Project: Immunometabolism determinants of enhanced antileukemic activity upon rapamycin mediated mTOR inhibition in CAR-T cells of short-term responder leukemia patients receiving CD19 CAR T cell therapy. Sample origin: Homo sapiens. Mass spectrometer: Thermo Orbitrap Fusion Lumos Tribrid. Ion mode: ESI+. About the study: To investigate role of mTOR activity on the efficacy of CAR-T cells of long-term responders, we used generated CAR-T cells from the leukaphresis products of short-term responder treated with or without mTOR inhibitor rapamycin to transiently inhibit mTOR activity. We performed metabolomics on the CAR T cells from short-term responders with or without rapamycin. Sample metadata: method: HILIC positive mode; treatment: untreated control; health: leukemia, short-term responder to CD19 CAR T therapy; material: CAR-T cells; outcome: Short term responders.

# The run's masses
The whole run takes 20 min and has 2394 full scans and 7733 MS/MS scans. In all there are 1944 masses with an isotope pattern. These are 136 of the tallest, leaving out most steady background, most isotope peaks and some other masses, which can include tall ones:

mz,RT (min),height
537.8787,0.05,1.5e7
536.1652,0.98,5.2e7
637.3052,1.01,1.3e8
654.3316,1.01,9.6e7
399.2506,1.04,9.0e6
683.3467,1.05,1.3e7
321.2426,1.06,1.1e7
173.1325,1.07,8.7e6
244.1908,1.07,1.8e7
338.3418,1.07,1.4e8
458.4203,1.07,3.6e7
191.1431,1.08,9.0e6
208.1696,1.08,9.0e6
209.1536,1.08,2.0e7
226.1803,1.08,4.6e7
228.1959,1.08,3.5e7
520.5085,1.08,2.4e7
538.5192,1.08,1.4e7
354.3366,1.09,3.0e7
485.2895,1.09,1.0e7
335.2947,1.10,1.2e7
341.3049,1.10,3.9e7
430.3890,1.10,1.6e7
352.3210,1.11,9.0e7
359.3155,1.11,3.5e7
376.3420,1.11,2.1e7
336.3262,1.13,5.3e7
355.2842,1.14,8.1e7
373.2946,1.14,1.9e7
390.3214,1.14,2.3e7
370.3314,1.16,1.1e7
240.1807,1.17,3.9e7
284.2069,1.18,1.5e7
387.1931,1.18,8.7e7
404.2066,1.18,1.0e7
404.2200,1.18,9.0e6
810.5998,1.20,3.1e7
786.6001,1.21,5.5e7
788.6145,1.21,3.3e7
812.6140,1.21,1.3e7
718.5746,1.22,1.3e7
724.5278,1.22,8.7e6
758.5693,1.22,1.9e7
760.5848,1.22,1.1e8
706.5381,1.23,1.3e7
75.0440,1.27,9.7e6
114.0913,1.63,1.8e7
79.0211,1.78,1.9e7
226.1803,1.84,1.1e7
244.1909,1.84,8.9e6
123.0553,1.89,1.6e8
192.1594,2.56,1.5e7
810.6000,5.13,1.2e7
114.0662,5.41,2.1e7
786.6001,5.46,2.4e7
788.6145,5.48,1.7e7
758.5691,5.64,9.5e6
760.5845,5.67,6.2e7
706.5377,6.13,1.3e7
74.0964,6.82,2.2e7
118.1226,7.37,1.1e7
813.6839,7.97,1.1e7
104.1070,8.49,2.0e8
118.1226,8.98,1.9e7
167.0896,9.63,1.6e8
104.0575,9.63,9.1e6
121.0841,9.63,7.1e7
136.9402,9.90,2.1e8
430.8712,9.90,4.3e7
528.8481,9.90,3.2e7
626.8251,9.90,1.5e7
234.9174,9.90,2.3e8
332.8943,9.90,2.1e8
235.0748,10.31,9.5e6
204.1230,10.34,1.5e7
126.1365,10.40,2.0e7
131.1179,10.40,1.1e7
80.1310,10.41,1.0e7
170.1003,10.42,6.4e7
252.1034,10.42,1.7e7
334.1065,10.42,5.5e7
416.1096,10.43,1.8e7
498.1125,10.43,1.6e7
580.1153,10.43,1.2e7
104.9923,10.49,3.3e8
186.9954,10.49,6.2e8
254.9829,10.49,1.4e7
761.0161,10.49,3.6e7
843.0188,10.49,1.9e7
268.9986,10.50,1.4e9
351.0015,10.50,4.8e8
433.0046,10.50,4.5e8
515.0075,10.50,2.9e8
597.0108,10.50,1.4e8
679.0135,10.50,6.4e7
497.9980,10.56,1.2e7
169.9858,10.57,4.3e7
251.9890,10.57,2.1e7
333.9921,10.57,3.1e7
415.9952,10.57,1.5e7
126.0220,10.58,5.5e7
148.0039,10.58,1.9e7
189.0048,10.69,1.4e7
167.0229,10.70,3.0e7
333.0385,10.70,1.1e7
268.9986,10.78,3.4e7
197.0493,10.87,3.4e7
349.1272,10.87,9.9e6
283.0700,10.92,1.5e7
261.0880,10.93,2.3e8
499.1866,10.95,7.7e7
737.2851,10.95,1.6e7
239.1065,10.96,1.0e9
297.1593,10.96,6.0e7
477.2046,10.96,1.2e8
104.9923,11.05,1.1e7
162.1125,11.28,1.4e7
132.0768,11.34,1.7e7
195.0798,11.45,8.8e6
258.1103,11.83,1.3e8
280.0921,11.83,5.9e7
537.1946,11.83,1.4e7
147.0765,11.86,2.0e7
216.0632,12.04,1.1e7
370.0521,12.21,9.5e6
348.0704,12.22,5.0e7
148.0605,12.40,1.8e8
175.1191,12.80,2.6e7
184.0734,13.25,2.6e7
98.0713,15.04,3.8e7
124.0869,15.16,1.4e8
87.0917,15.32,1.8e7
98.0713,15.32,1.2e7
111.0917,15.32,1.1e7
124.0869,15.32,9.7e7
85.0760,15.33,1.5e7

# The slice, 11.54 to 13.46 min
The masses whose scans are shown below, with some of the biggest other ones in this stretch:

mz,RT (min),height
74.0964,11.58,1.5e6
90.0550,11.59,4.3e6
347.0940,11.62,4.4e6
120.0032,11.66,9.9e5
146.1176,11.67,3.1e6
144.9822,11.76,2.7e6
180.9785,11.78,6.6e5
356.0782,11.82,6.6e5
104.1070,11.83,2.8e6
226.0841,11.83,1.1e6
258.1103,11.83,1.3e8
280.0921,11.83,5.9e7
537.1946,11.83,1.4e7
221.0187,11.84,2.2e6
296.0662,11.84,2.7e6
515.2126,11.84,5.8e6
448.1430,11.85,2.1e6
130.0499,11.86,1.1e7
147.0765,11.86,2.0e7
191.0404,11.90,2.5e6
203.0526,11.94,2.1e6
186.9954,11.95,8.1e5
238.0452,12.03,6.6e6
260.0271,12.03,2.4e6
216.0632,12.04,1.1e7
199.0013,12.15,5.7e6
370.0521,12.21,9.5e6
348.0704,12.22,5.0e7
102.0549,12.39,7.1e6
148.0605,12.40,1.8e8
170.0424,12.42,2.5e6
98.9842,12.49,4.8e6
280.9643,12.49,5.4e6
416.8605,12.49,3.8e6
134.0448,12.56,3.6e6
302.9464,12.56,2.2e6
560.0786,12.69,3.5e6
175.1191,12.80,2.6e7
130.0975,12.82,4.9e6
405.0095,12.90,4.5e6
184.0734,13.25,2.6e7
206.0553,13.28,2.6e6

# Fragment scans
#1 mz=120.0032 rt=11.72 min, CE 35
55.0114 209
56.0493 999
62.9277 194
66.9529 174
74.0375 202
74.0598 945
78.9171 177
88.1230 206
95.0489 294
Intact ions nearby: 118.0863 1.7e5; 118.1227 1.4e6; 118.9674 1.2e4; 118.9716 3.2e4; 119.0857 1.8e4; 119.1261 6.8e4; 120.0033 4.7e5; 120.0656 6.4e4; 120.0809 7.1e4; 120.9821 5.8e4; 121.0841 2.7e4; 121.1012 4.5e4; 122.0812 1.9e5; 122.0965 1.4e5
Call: No confident match or formula.

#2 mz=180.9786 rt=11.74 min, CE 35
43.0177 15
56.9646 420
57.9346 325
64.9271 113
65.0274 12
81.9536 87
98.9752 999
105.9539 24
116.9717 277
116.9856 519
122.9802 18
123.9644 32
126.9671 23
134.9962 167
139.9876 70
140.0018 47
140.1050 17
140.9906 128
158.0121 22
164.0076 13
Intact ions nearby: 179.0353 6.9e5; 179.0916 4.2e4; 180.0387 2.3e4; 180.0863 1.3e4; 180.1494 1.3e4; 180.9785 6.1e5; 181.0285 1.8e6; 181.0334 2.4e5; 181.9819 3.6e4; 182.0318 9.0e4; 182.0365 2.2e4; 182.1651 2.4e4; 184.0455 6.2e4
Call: Likely inorganic or metal-containing ion. The spectrum may be mixed.

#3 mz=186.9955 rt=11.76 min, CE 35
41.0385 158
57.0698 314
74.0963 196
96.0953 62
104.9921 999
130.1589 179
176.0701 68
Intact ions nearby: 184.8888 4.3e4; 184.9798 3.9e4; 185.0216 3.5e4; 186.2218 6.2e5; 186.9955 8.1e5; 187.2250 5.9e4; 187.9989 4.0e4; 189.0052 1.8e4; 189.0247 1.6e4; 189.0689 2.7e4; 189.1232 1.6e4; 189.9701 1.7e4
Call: Unassigned.

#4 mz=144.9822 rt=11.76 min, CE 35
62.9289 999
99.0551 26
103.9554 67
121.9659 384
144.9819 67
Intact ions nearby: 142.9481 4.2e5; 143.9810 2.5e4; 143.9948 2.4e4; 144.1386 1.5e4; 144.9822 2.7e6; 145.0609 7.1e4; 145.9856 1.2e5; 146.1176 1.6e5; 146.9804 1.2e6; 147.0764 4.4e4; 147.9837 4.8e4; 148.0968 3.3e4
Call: Likely inorganic or metal-containing ion.

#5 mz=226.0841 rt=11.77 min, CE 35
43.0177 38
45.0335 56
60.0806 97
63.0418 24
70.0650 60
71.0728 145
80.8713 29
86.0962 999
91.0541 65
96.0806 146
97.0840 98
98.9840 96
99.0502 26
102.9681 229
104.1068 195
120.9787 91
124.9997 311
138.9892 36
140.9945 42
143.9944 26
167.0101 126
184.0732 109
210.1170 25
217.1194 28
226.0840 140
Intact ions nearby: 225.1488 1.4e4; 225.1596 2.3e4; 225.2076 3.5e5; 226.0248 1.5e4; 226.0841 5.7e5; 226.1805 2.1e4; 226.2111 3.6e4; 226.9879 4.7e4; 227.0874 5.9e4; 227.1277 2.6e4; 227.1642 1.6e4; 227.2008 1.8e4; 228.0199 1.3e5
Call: Best ion formula, uncertain: C7H17NO5P+.
Possible structures for C7H17NO5P [M]+ (probability):
2-[acetyloxy(hydroxy)phosphoryl]oxyethyl-trimethylazanium, CC(=O)OP(=O)(O)OCC[N+](C)(C)C (0.11)
2-[hydroxy(2-oxoethoxy)phosphoryl]oxyethyl-trimethylazanium, C[N+](C)(C)CCOP(=O)(O)OCC=O (0.08)
something else (0.81)
Peaks:
226.0840: C7H17NO5P+ precursor
184.0732: C5H15NO4P+ (C2H2O lost)
167.0101: C4H8O5P+ (C3H9N lost)
140.9945: C2H6O5P+ (C5H11N lost)
124.9997: C2H6O4P+ (C5H11NO lost)
104.1068: C5H14NO+ (C2H3O4P lost)
98.9840: H4O4P+ (C7H13NO lost)
96.0806: C6H10N+
91.0541: C7H7+
86.0962: C5H12N+ (C2H5O5P lost)
70.0650: C4H8N+ (C3H9O5P lost)
60.0806: C3H10N+ (C4H7O5P lost)
45.0335: C2H5O+ (C5H12NO4P lost)

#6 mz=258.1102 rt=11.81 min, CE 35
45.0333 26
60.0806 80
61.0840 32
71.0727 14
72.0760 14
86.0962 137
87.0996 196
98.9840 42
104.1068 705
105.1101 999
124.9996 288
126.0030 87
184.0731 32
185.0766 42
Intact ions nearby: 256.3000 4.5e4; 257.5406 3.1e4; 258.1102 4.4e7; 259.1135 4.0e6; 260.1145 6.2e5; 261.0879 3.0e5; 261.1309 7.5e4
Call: The ion is C8H21NO6P+. Much of the strong signal is not assigned to this ion.

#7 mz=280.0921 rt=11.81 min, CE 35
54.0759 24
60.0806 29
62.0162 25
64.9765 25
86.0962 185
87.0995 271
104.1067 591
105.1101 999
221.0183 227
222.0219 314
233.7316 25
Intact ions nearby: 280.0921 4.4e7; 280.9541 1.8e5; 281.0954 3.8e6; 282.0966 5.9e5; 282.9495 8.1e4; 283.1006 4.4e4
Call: Comes out with scan 6, and together they fit one molecule, C8H20NO6P, as [M+H]+ there and [M+Na]+ here. That would make the ion C8H20NNaO6P+.

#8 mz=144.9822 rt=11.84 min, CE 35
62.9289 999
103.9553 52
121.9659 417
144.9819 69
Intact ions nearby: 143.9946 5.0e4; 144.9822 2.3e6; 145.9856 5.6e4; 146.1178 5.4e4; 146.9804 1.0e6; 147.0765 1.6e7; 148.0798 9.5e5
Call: Likely inorganic or metal-containing ion.

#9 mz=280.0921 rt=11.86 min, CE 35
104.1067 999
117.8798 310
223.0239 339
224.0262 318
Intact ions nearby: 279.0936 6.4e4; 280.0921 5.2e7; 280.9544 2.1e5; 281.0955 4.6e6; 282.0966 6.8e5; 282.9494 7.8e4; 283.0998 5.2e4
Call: Appears at about the same time as scan 6, and together they fit one molecule, C8H20NO6P, as [M+H]+ there and [M+Na]+ here. The ion is then C8H20NNaO6P+.
Peaks:
104.1067: C5H14NO+ (C3H6NaO5P lost)

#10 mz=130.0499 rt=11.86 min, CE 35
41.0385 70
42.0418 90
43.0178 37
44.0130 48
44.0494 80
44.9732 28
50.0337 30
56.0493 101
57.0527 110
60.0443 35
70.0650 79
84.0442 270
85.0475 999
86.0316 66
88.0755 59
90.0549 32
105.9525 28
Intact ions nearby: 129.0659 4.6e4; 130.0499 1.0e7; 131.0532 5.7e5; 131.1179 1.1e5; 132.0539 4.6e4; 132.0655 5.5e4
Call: The ion is C5H8NO3+. Much of the strong signal is not assigned to this ion.

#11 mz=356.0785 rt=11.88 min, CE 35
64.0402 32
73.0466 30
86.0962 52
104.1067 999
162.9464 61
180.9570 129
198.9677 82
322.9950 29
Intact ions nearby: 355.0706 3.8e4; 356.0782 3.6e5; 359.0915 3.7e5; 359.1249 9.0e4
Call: By mass alone: 104.1067 C5H14NO+, 86.0962 C5H12N+.

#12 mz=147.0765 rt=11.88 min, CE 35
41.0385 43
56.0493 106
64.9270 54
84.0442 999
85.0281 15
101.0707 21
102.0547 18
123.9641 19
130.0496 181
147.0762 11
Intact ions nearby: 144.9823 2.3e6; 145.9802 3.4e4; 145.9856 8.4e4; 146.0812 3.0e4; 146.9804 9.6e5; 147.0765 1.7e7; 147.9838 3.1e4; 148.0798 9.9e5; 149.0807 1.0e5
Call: [M+H]+, C5H10N2O3, N=C(O)CCC(N)C(=O)O, Glutamine [level 2] Isomers are not excluded.
Peaks:
147.0762: C5H11N2O3+ precursor
130.0496: C5H8NO3+ (NH3 lost)
102.0547: C4H8NO2+ (CH3NO lost)
101.0707: C4H9N2O+ (CH2O2 lost)
85.0281: C4H5O2+ (CH6N2O lost)
84.0442: C4H6NO+ (CH5NO2 lost)
56.0493: C3H6N+ (C2H5NO3 lost)

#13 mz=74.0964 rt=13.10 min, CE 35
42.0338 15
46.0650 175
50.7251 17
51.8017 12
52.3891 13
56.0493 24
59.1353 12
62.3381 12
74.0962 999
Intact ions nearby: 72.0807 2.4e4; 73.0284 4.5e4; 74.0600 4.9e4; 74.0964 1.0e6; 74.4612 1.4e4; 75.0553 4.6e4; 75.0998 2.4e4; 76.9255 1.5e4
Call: The ion is C4H12N+. Class: Organonitrogen compounds. Possibly formed in the source.
Peaks:
74.0962: C4H12N+ precursor
46.0650: C2H8N+ (C2H4 lost)

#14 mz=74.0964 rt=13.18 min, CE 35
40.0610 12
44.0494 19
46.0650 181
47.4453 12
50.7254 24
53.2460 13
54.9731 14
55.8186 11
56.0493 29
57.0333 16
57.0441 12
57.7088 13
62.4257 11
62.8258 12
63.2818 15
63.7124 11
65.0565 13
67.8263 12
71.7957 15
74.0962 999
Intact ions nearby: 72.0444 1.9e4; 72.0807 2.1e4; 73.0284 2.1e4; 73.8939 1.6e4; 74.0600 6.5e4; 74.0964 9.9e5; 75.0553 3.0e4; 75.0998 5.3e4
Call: The ion is C4H12N+. Possibly formed in the source.
Peaks:
74.0962: C4H12N+ precursor
46.0650: C2H8N+ (C2H4 lost)
44.0494: C2H6N+ (C2H6 lost)

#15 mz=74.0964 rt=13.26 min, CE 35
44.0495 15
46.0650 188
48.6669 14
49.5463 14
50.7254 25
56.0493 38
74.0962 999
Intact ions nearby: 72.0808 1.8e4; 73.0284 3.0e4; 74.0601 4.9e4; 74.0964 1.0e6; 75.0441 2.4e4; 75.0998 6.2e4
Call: The ion is C4H12N+. Possibly formed in the source.
Peaks:
74.0962: C4H12N+ precursor
46.0650: C2H8N+ (C2H4 lost)
44.0495: C2H6N+ (C2H6 lost)

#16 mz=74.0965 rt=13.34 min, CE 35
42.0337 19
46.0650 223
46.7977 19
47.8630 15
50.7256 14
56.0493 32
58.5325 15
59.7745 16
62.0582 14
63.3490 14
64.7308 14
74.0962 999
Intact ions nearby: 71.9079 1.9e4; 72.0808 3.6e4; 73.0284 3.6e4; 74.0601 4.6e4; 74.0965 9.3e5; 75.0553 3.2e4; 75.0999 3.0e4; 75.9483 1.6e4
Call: The ion is C4H12N+. Possibly formed in the source.
Peaks:
74.0962: C4H12N+ precursor
46.0650: C2H8N+ (C2H4 lost)

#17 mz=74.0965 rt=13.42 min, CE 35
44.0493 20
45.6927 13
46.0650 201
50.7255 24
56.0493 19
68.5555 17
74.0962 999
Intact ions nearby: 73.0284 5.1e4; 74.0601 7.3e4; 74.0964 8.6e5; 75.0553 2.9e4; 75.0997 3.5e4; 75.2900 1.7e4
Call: The ion is C4H12N+. Possibly formed in the source.
Peaks:
74.0962: C4H12N+ precursor
46.0650: C2H8N+ (C2H4 lost)
44.0493: C2H6N+ (C2H6 lost)

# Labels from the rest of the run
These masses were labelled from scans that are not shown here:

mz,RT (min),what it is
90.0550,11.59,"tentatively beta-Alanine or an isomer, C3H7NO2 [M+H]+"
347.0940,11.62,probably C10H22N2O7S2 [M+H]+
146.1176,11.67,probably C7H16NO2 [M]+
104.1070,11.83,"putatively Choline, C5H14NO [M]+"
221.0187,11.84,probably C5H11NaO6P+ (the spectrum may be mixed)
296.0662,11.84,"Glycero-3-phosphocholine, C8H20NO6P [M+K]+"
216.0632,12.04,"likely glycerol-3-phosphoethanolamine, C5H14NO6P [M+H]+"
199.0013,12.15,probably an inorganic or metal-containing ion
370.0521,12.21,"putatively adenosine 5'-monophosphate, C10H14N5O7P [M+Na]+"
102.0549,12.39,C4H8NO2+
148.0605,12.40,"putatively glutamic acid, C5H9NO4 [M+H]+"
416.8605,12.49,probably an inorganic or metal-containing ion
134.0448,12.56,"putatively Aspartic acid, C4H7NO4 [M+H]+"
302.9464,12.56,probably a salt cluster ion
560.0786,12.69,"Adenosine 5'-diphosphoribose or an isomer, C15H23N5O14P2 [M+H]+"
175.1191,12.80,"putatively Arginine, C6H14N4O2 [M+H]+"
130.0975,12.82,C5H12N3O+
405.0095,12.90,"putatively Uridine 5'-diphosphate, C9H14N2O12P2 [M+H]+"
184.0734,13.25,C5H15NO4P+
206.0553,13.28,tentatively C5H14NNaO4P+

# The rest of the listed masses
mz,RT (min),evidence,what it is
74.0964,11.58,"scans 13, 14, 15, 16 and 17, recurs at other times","C4H12N+ (perhaps background, or a peak's tail)"
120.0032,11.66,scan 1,unknown
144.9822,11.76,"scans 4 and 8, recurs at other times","probably an inorganic or metal-containing ion (perhaps background, or a peak's tail)"
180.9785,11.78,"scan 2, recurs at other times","probably an inorganic or metal-containing ion (perhaps background, or a peak's tail)"
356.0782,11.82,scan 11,unknown
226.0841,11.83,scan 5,tentatively C7H17NO5P+
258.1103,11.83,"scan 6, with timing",probably [M+H]+ of the molecule that gives 296.0662 (Glycero-3-phosphocholine)
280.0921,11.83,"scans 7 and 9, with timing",probably [M+Na]+ of the molecule that gives 296.0662 (Glycero-3-phosphocholine)
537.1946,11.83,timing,probably [2M+Na]+ of the molecule that gives 296.0662 (Glycero-3-phosphocholine)
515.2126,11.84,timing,probably [2M+H]+ of the molecule that gives 296.0662 (Glycero-3-phosphocholine)
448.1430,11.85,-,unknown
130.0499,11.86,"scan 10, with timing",probably [M+H-NH3]+ of the molecule that gives 147.0765 (putatively Glutamine)
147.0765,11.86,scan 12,"putatively Glutamine, C5H10N2O3 [M+H]+"
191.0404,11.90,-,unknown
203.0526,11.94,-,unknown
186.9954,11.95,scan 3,unknown
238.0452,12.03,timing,probably [M+Na]+ of the molecule that gives 216.0632 (likely glycerol-3-phosphoethanolamine)
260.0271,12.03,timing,probably [M+2Na-H]+ of the molecule that gives 216.0632 (likely glycerol-3-phosphoethanolamine)
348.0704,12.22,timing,probably [M+H]+ of the molecule that gives 370.0521 (putatively adenosine 5'-monophosphate)
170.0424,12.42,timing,probably [M+Na]+ of the molecule that gives 148.0605 (putatively glutamic acid)
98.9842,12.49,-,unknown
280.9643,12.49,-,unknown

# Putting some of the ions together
- At 11.84 min, 5 masses probably come from one molecule, Glycero-3-phosphocholine (C8H20NO6P): 296.0662 [M+K]+, 258.1103 [M+H]+, 280.0921 [M+Na]+, 515.2126 [2M+H]+ and 537.1946 [2M+Na]+.
- At 11.86 min, 2 masses probably come from one molecule, putatively Glutamine (C5H10N2O3): 147.0765 [M+H]+ and 130.0499 [M+H-NH3]+.
- At 12.04 min, 3 masses probably come from one molecule, likely glycerol-3-phosphoethanolamine (C5H14NO6P): 216.0632 [M+H]+, 238.0452 [M+Na]+ and 260.0271 [M+2Na-H]+.
- At 12.21 min, 2 masses probably come from one molecule, putatively adenosine 5'-monophosphate (C10H14N5O7P): 370.0521 [M+Na]+ and 348.0704 [M+H]+.
- At 12.40 min, 2 masses probably come from one molecule, putatively glutamic acid (C5H9NO4): 148.0605 [M+H]+ and 170.0424 [M+Na]+.